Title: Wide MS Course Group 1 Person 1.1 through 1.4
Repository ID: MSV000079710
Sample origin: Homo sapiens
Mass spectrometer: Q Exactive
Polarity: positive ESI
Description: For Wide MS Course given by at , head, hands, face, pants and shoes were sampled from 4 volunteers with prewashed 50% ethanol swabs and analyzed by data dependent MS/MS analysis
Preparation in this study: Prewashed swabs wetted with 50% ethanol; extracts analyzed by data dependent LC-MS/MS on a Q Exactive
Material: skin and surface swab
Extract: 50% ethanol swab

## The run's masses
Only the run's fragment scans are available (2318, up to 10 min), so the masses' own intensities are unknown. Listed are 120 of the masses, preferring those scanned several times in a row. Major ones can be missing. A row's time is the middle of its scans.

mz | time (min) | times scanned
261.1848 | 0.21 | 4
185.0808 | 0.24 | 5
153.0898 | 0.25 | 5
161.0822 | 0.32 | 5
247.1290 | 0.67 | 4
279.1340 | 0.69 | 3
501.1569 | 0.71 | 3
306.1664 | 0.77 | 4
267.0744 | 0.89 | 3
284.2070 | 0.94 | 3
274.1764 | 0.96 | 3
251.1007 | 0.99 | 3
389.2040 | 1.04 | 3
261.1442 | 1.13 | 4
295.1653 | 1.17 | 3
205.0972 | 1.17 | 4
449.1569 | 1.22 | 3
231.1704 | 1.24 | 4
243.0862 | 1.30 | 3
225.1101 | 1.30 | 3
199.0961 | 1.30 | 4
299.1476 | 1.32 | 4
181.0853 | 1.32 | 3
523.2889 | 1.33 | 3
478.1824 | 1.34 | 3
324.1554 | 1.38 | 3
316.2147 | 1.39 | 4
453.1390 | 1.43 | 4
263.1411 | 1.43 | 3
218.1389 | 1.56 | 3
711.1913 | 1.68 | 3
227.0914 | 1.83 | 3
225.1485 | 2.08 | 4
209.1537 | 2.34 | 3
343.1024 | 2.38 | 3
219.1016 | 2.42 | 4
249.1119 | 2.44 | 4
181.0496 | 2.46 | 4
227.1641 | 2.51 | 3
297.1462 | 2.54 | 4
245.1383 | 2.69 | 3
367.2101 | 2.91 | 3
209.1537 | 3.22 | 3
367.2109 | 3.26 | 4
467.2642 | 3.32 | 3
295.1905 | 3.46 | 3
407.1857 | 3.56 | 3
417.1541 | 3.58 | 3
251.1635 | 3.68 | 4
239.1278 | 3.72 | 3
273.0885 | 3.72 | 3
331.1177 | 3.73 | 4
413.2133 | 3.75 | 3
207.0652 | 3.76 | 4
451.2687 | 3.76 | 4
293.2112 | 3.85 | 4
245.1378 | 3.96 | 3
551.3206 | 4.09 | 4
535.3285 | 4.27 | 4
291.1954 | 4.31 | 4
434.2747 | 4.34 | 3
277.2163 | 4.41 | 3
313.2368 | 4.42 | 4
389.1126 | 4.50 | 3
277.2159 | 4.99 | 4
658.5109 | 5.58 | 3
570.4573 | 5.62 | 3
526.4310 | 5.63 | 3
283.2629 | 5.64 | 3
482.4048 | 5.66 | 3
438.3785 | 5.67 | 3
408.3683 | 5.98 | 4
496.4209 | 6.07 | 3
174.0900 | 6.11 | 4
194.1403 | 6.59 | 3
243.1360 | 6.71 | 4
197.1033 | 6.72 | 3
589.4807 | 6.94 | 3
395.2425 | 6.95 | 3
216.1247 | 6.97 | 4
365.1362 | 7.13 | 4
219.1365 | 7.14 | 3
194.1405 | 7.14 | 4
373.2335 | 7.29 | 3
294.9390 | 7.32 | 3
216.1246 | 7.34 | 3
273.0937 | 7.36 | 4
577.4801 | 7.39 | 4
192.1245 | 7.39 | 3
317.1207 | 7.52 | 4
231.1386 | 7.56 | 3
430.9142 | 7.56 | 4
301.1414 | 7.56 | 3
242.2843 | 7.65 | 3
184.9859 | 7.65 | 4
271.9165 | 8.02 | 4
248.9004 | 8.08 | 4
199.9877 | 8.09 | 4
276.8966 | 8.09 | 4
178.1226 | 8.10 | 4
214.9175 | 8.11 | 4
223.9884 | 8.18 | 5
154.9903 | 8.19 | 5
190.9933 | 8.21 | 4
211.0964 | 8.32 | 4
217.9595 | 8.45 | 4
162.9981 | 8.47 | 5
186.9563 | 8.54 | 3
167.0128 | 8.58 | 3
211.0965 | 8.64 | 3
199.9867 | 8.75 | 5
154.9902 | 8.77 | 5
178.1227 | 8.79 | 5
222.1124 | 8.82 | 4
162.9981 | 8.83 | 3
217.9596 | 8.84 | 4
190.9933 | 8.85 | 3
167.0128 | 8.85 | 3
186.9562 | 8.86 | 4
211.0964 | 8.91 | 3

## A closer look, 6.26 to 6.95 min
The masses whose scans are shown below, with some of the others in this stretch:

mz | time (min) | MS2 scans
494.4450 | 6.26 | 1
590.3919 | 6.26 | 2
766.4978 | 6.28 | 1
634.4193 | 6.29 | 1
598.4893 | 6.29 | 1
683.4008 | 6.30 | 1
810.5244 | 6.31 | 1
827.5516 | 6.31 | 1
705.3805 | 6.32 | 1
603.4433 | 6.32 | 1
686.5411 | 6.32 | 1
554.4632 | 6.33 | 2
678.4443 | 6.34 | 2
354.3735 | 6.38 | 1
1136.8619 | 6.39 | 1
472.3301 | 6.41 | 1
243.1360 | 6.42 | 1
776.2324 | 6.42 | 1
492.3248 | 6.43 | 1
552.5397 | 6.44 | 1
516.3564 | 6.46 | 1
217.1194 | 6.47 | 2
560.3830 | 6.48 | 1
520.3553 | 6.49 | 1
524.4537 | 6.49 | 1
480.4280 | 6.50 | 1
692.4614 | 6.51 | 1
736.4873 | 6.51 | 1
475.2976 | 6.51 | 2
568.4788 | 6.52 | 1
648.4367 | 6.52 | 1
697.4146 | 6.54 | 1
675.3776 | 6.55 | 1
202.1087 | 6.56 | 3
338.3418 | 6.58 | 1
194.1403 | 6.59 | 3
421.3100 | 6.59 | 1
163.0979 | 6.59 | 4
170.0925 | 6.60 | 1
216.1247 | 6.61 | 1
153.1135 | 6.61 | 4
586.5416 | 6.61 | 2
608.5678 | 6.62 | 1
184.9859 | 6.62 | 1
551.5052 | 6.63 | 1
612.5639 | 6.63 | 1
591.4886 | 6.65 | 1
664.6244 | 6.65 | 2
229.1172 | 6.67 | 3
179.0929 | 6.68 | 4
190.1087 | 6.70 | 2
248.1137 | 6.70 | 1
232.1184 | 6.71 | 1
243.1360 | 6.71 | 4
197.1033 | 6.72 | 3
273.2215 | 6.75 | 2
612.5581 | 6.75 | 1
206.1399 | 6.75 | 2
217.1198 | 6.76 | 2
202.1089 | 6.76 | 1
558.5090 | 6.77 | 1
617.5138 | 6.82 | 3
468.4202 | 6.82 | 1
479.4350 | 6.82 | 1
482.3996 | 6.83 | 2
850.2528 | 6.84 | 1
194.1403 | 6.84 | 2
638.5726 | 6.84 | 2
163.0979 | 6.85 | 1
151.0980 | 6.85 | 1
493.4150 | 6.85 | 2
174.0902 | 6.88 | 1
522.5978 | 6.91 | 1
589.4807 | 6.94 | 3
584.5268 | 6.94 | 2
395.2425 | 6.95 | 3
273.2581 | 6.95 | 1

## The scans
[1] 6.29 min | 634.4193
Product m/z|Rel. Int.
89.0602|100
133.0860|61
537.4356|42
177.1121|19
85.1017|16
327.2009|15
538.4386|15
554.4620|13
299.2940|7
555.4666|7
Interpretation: Ion C29H64NO11S+, likely [M+NH4]+ of C29H60O11S; structure open.
Ranked candidates for C29H60O11S [M+NH4]+: CCCCCCCCCCCCCCCOCCOCCOCCOCCOCCOCCOCCOS(=O)(=O)O (in silico) (0.15) | none of these (0.85)
Assigned peaks: 85.1017 = C6H13+ | 89.0602 = C4H9O2+ | 133.0860 = C6H13O3+ | 177.1121 = C8H17O4+ | 299.2940 = C19H39O2+ | 327.2009 = C14H31O8+ | 537.4356 = C29H61O8+

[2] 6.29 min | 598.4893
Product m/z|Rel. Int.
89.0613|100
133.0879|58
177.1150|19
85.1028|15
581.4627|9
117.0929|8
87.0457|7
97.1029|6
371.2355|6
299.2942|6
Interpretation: Ion formula probably C31H68NO9+. A better scan would help confirm this. Much of the strong signal is not assigned to this ion.

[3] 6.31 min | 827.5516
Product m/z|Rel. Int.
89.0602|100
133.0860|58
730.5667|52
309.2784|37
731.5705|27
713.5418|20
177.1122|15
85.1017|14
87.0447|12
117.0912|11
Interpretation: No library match. Formula: undetermined. Low-mass fragments fit 133.0860 C6H13O3+, 117.0912 C6H13O2+, 89.0602 C4H9O2+, 87.0447 C4H7O2+, 85.1017 C6H13+.

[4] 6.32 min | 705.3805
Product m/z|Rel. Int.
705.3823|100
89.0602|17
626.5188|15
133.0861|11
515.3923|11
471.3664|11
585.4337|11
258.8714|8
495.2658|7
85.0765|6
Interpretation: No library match. Formula: undetermined. Low-mass fragments fit 133.0861 C6H13O3+, 89.0602 C4H9O2+, 85.0765 C4H9N2+.

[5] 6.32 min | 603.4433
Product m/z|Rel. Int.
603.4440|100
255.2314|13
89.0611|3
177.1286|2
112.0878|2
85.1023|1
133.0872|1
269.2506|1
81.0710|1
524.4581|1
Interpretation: Ion formula probably C31H64NaO9+. This ion alone may not settle the call.
Assigned peaks: 255.2314 = C16H31O2+ | 603.4440 = precursor

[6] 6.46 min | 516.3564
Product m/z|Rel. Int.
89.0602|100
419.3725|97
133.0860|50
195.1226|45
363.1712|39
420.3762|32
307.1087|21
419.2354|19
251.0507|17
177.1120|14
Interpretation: [M+NH4]+ of C24H50O8S; a weak lead is CCCCCCCCCCCCCCCCOCCOCCOCCOCCOS(=O)(=O)O or something close to it. Class: Organic sulfuric acids and derivatives.
Assigned peaks: 89.0602 = C4H9O2+ | 133.0860 = C6H13O3+ | 177.1120 = C8H17O4+ | 195.1226 = C8H19O5+ | 419.3725 = C24H51O5+

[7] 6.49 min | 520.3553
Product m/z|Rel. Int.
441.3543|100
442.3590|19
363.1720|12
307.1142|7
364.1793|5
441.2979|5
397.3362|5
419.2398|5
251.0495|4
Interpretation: Ion formula probably C30H51NO4P+.
Assigned peaks: 363.1720 = C20H28O4P+

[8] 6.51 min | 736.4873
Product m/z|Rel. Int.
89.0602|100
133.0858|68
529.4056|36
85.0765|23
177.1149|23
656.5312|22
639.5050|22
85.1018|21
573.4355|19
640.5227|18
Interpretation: Ion formula probably C34H74NO13S+.
Assigned peaks: 85.1018 = C6H13+ | 89.0602 = C4H9O2+ | 133.0858 = C6H13O3+ | 177.1149 = C11H15NO+• | 573.4355 = C32H61O8+ | 639.5050 = C34H71O10+

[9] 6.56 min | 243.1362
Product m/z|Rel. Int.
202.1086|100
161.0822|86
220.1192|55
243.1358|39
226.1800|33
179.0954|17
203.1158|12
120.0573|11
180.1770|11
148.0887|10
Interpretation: Ion formula C12H15N6+; adduct and structure open. This ion alone may not settle the call.
Assigned peaks: 161.0822 = C8H9N4+ | 202.1086 = C10H12N5+ | 203.1158 = C10H13N5+• | 243.1358 = precursor

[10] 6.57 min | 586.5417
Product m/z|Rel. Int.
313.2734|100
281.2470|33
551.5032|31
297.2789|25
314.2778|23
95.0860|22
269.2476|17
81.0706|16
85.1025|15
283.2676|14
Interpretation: DG 16:0_16:0, C35H68O5, [M+NH4]+; diacylglycerol by its class-specific fragments.
Assigned peaks: 81.0706 = C6H9+ | 95.0860 = C7H11+ | 269.2476 = C17H33O2+ | 281.2470 = C18H33O2+ | 297.2789 = C19H37O2+ | 313.2734 = C19H37O3+ | 551.5032 = C35H67O4+

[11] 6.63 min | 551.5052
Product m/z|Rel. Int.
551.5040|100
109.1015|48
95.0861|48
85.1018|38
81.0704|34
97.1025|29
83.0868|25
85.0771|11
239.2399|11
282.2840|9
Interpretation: Elutes with scan 10, and the two masses fit one molecule, C35H68O5, as [M+NH4]+ there and [M+H-H2O]+ here. From this scan alone: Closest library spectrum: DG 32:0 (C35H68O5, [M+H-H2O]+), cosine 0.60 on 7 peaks; too weak to name it. Formula candidates: C35H67O4+, score 0.28. Low-mass fragments fit 109.1015 C8H13+, 95.0861 C7H11+, 85.1018 C6H13+, 81.0704 C6H9+.

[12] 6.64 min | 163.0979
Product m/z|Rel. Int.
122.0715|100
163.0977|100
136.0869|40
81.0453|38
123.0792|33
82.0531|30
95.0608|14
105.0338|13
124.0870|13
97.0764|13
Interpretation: Ion formula C8H11N4+; adduct and structure open.
Assigned peaks: 81.0453 = C4H5N2+ | 95.0608 = C5H7N2+ | 97.0764 = C5H9N2+ | 122.0715 = C6H8N3+ | 123.0792 = C6H9N3+• | 124.0870 = C6H10N3+ | 136.0869 = C7H10N3+ | 163.0977 = precursor

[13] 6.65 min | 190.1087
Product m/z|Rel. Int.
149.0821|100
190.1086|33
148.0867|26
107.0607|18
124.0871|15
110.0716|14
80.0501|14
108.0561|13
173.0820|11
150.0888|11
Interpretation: Ion formula C9H12N5+; adduct and structure open.
Assigned peaks: 80.0501 = C5H6N+ | 107.0607 = C6H7N2+ | 108.0561 = C5H6N3+ | 110.0716 = C5H8N3+ | 124.0871 = C6H10N3+ | 148.0867 = C8H10N3+ | 149.0821 = C7H9N4+ | 173.0820 = C9H9N4+ | 190.1086 = precursor

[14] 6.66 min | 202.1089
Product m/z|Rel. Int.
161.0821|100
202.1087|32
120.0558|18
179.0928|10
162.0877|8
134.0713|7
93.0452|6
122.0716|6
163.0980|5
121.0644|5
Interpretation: Ion formula C10H12N5+; adduct and structure open.
Assigned peaks: 93.0452 = C5H5N2+ | 120.0558 = C6H6N3+ | 122.0716 = C6H8N3+ | 134.0713 = C7H8N3+ | 161.0821 = C8H9N4+ | 163.0980 = C8H11N4+ | 202.1087 = precursor

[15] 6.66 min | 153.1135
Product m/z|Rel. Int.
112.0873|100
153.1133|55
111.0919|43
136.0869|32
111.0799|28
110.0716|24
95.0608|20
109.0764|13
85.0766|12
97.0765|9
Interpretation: Ion formula C7H13N4+; adduct and structure open.
Assigned peaks: 85.0766 = C4H9N2+ | 95.0608 = C5H7N2+ | 97.0765 = C5H9N2+ | 109.0764 = C6H9N2+ | 110.0716 = C5H8N3+ | 111.0919 = C6H11N2+ | 112.0873 = C5H10N3+ | 136.0869 = C7H10N3+ | 153.1133 = precursor

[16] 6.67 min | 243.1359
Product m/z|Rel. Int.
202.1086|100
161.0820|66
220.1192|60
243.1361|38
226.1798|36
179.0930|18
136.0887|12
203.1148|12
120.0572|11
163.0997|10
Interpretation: Ion formula C12H15N6+; adduct and structure open. This ion alone may not settle the call.
Assigned peaks: 161.0820 = C8H9N4+ | 202.1086 = C10H12N5+ | 243.1361 = precursor

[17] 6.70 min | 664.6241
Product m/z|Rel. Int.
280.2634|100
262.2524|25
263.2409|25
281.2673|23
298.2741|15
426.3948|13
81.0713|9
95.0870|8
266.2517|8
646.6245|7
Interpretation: Ion formula C42H82NO4+; adduct and structure open.
Assigned peaks: 262.2524 = C18H32N+ | 280.2634 = C18H34NO+ | 298.2741 = C18H36NO2+ | 426.3948 = C26H52NO3+

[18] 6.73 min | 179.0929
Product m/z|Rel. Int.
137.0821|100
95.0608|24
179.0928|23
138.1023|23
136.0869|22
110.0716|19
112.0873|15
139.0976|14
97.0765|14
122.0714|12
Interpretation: Ion formula C8H11N4O+; adduct and structure open.
Assigned peaks: 95.0608 = C5H7N2+ | 97.0765 = C5H9N2+ | 110.0716 = C5H8N3+ | 112.0873 = C5H10N3+ | 122.0714 = C6H8N3+ | 136.0869 = C7H10N3+ | 137.0821 = C6H9N4+ | 179.0928 = precursor

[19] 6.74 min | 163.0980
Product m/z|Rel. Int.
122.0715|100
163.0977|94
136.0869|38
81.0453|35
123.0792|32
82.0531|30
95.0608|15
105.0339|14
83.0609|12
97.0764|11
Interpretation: Ion formula C8H11N4+; adduct and structure open.
Assigned peaks: 81.0453 = C4H5N2+ | 83.0609 = C4H7N2+ | 95.0608 = C5H7N2+ | 97.0764 = C5H9N2+ | 122.0715 = C6H8N3+ | 123.0792 = C6H9N3+• | 136.0869 = C7H10N3+ | 163.0977 = precursor

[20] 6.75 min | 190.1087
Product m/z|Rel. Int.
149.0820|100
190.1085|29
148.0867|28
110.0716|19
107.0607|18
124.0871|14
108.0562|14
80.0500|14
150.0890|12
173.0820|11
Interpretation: Ion formula C9H12N5+; adduct and structure open.
Assigned peaks: 80.0500 = C5H6N+ | 107.0607 = C6H7N2+ | 108.0562 = C5H6N3+ | 110.0716 = C5H8N3+ | 124.0871 = C6H10N3+ | 148.0867 = C8H10N3+ | 149.0820 = C7H9N4+ | 173.0820 = C9H9N4+ | 190.1085 = precursor

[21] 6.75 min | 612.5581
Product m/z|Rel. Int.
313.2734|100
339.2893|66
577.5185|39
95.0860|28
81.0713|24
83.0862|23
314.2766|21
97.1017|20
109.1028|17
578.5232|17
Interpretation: Lipid: DG 16:0_18:1 (C37H70O5, [M+NH4]+).
Assigned peaks: 83.0862 = C6H11+ | 95.0860 = C7H11+ | 97.1017 = C7H13+ | 313.2734 = C19H37O3+ | 339.2893 = C21H39O3+ | 577.5185 = C37H69O4+

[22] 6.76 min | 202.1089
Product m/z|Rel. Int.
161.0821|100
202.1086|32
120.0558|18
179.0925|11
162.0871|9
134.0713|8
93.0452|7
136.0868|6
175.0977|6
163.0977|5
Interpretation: Ion formula C10H12N5+; adduct and structure open.
Assigned peaks: 93.0452 = C5H5N2+ | 120.0558 = C6H6N3+ | 134.0713 = C7H8N3+ | 136.0868 = C7H10N3+ | 161.0821 = C8H9N4+ | 163.0977 = C8H11N4+ | 175.0977 = C9H11N4+ | 202.1086 = precursor

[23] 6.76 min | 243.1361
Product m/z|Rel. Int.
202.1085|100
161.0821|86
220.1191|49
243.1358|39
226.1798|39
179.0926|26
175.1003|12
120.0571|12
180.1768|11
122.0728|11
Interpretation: Ion formula C12H15N6+; adduct and structure open. This ion alone may not settle the call.
Assigned peaks: 161.0821 = C8H9N4+ | 202.1085 = C10H12N5+ | 243.1358 = precursor

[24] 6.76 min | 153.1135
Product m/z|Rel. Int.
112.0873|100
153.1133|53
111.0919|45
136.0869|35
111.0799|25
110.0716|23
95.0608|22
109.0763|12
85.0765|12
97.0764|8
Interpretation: Ion formula C7H13N4+; adduct and structure open.
Assigned peaks: 85.0765 = C4H9N2+ | 95.0608 = C5H7N2+ | 97.0764 = C5H9N2+ | 109.0763 = C6H9N2+ | 110.0716 = C5H8N3+ | 111.0919 = C6H11N2+ | 112.0873 = C5H10N3+ | 136.0869 = C7H10N3+ | 153.1133 = precursor

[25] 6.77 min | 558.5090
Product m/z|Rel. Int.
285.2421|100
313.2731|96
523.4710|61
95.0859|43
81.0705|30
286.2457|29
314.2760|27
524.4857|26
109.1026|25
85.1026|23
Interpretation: The ion is best explained as C33H68NO5+.
Assigned peaks: 81.0705 = C6H9+ | 95.0859 = C7H11+ | 285.2421 = C17H33O3+ | 313.2731 = C19H37O3+ | 523.4710 = C33H63O4+

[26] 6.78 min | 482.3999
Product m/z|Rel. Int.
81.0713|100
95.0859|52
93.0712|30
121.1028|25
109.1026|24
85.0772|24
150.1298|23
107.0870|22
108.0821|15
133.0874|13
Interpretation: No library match. Formula: undetermined. Low-mass fragments fit 95.0859 C7H11+.

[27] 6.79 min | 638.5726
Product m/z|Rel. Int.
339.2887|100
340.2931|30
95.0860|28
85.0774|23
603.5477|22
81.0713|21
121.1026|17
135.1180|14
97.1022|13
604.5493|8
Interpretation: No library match. Formula: undetermined. Low-mass fragments fit 95.0860 C7H11+.

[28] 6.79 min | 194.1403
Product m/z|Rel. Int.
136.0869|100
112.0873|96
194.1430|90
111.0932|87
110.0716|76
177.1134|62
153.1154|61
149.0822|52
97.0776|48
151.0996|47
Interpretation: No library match. Formula: undetermined. Mass differences fit NH3 to 177.1134, C2H7N to 149.0822. Low-mass fragments fit 149.0822 C7H9N4+, 136.0869 C7H10N3+.

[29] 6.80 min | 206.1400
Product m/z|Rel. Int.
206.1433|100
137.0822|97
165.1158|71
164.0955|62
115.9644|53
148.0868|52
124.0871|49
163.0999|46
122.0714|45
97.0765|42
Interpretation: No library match. Formula: undetermined. Low-mass fragments fit 148.0868 C8H10N3+, 97.0765 C5H9N2+.

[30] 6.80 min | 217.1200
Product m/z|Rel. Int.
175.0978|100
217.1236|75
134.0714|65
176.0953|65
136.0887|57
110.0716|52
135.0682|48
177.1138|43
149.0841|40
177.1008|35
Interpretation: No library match. Formula: undetermined. Low-mass fragments fit 134.0714 C7H8N3+.

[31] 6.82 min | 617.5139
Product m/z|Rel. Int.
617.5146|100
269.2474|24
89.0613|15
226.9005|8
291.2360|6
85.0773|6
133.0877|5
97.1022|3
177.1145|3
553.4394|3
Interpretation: Elutes with scan 21, and together they fit one molecule, C37H70O5, as [M+NH4]+ there and [M+Na]+ here. From this scan alone: Ion formula C39H69O5+; adduct and structure open.

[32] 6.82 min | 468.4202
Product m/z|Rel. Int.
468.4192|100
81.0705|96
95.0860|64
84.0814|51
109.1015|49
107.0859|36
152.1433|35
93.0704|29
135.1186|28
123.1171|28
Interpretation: Ion C32H54NO+, likely [M+H]+ of C32H53NO; structure open. Class: Prenol lipids.
Assigned peaks: 81.0705 = C6H9+ | 84.0814 = C5H10N+ | 93.0704 = C7H9+ | 95.0860 = C7H11+ | 107.0859 = C8H11+ | 109.1015 = C8H13+ | 123.1171 = C9H15+ | 152.1433 = C10H18N+ | 468.4192 = precursor

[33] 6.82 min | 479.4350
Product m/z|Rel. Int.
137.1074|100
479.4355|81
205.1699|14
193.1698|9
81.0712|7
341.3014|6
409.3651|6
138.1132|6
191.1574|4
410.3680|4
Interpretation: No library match. Formula candidates: C33H55N2+, score 0.36. Low-mass fragments fit 137.1074 C8H13N2+.

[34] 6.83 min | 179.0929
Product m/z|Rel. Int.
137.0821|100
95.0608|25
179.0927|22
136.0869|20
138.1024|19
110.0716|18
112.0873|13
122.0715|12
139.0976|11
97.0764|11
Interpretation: Ion formula C8H11N4O+; adduct and structure open.
Assigned peaks: 95.0608 = C5H7N2+ | 97.0764 = C5H9N2+ | 110.0716 = C5H8N3+ | 112.0873 = C5H10N3+ | 122.0715 = C6H8N3+ | 136.0869 = C7H10N3+ | 137.0821 = C6H9N4+ | 179.0927 = precursor

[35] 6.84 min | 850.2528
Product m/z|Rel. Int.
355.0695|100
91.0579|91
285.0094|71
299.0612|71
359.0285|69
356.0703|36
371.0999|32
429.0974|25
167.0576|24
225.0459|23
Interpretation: Likely siloxane background ion.

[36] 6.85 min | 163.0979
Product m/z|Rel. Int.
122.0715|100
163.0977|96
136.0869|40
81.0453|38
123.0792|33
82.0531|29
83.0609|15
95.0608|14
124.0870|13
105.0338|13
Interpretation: Ion formula C8H11N4+; adduct and structure open.
Assigned peaks: 81.0453 = C4H5N2+ | 83.0609 = C4H7N2+ | 95.0608 = C5H7N2+ | 122.0715 = C6H8N3+ | 123.0792 = C6H9N3+• | 124.0870 = C6H10N3+ | 136.0869 = C7H10N3+ | 163.0977 = precursor

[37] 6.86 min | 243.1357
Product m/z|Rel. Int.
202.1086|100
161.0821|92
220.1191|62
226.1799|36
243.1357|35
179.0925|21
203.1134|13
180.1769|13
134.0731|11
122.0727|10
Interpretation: Ion formula C12H15N6+; adduct and structure open. This ion alone may not settle the call.
Assigned peaks: 161.0821 = C8H9N4+ | 202.1086 = C10H12N5+ | 243.1357 = precursor

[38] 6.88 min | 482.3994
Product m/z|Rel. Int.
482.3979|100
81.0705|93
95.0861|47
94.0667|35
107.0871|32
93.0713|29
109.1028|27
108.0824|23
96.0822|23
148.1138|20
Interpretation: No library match. Formula: undetermined. Low-mass fragments fit 95.0861 C7H11+, 81.0705 C6H9+.

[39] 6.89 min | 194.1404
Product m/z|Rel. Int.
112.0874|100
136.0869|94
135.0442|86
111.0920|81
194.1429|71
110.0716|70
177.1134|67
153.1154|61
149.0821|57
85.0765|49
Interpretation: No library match. Formula: undetermined. Mass differences fit NH3 to 177.1134, C2H7N to 149.0821. Low-mass fragments fit 136.0869 C7H10N3+, 111.0920 C6H11N2+, 85.0765 C4H9N2+.

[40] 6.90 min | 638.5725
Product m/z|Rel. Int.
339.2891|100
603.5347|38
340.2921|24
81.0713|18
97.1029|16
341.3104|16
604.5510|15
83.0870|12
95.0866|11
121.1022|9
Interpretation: Lipid: DG 18:1_18:1 (C39H72O5, [M+NH4]+).
Assigned peaks: 121.1022 = C9H13+ | 339.2891 = C21H39O3+ | 603.5347 = C39H71O4+

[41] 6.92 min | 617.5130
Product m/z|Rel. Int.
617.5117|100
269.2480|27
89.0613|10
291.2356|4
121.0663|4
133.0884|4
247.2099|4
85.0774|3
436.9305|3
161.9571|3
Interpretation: Elutes with scan 21, and the two masses fit one molecule, C37H70O5, as [M+NH4]+ there and [M+Na]+ here. Going by this scan only: Ion formula probably C39H69O5+.

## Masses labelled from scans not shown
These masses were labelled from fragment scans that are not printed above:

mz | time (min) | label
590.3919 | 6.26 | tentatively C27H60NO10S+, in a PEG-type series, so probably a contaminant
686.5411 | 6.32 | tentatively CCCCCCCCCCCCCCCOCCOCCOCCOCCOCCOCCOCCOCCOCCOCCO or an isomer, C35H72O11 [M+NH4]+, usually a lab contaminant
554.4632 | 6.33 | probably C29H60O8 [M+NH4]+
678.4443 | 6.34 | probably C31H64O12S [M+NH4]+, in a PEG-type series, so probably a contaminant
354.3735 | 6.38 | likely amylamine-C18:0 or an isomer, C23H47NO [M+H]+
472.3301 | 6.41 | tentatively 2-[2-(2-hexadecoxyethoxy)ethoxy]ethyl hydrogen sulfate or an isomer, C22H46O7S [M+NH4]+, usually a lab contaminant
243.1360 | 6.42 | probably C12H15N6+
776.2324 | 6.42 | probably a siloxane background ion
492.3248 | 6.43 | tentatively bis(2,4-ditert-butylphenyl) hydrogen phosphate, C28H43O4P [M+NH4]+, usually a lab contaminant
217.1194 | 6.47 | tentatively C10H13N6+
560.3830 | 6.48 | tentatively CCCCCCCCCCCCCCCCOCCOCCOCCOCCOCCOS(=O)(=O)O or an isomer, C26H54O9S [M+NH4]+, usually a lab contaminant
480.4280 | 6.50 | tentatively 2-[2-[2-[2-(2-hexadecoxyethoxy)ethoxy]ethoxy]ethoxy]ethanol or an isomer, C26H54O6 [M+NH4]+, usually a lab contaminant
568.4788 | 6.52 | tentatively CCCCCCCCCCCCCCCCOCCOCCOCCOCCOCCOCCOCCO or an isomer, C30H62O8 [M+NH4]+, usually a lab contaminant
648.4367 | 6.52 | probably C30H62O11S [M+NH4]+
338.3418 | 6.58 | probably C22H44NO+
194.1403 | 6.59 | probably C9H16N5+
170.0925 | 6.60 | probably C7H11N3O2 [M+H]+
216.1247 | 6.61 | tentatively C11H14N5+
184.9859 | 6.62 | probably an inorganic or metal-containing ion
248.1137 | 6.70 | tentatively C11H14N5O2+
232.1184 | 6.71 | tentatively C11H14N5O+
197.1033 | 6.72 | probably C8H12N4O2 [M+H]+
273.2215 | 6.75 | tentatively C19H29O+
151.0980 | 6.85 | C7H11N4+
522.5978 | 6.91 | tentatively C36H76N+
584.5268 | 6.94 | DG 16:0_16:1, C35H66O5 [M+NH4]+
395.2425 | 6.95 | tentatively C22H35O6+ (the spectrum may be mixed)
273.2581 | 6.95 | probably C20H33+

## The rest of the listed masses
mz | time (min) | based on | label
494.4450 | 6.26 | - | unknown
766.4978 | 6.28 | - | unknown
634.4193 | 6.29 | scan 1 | probably C29H60O11S [M+NH4]+, in a PEG-type series, so probably a contaminant
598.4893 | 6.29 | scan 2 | tentatively C31H68NO9+ (the spectrum may be mixed)
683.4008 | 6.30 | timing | probably [M+Na]+ of the molecule that gives 678.4443 (C31H64O12S), in a PEG-type series, so probably a contaminant
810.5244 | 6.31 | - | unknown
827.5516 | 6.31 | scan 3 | unknown
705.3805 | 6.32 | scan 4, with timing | probably [M+2Na-H]+ of the molecule that gives 678.4443 (C31H64O12S), in a PEG-type series, so probably a contaminant
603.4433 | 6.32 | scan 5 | tentatively C31H64NaO9+
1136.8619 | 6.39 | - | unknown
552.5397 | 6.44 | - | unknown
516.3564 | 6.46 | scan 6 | tentatively CCCCCCCCCCCCCCCCOCCOCCOCCOCCOS(=O)(=O)O or an isomer, C24H50O8S [M+NH4]+, usually a lab contaminant
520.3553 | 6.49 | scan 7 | tentatively C30H51NO4P+
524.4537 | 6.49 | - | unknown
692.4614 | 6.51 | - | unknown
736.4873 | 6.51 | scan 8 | tentatively C34H74NO13S+
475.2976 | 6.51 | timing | probably [M+H]+ of the molecule that gives 492.3248 (C28H43O4P), usually a lab contaminant
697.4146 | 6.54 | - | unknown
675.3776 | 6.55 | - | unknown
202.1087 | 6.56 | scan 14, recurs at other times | C10H12N5+ (perhaps background, or a peak's tail)
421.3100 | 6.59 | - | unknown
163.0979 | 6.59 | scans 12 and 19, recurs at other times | C8H11N4+ (perhaps background, or a peak's tail)
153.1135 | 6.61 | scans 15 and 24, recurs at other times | C7H13N4+ (perhaps background, or a peak's tail)
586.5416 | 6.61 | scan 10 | DG 16:0_16:0, C35H68O5 [M+NH4]+
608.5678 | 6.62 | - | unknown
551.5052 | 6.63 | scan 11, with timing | probably [M+H-H2O]+ of the molecule that gives 586.5416 (DG 16:0_16:0)
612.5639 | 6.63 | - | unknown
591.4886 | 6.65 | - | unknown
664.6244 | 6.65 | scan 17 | C42H82NO4+
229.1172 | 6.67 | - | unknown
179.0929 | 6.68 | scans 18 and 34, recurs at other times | C8H11N4O+ (perhaps background, or a peak's tail)
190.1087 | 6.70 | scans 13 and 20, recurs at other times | C9H12N5+ (perhaps background, or a peak's tail)
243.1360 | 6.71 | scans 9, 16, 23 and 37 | probably C12H15N6+
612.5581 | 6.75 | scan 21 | DG 16:0_18:1, C37H70O5 [M+NH4]+
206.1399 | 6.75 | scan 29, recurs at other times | unknown (perhaps background, or a peak's tail)
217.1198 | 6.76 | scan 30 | unknown
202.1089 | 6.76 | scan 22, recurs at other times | C10H12N5+ (perhaps background, or a peak's tail)
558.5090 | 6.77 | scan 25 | C33H68NO5+
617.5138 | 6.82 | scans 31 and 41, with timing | probably C39H69O5+, though it may just be [M+Na]+ of the molecule that gives 612.5581 (DG 16:0_18:1)
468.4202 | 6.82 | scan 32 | probably C32H53NO [M+H]+
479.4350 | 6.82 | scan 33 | unknown
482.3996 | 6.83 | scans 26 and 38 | unknown
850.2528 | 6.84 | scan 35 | probably a siloxane background ion
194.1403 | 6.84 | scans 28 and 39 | unknown
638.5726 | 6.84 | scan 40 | DG 18:1_18:1, C39H72O5 [M+NH4]+
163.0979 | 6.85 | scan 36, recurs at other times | C8H11N4+ (perhaps background, or a peak's tail)
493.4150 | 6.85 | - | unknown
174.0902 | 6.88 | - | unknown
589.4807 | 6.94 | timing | probably [M+Na]+ of the molecule that gives 584.5268 (DG 16:0_16:1)

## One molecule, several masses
- At 6.34 min, 3 masses probably come from one molecule, C31H64O12S, in a PEG-type series, so probably a contaminant: 678.4443 [M+NH4]+, 683.4008 [M+Na]+ and 705.3805 [M+2Na-H]+.
- At 6.43 min, 2 masses probably come from one molecule, tentatively bis(2,4-ditert-butylphenyl) hydrogen phosphate (C28H43O4P), usually a lab contaminant: 492.3248 [M+NH4]+ and 475.2976 [M+H]+.
- At 6.61 min, 2 masses probably come from one molecule, DG 16:0_16:0 (C35H68O5): 586.5416 [M+NH4]+ and 551.5052 [M+H-H2O]+.
- At 6.94 min, 2 masses probably come from one molecule, DG 16:0_16:1 (C35H66O5): 584.5268 [M+NH4]+ and 589.4807 [M+Na]+.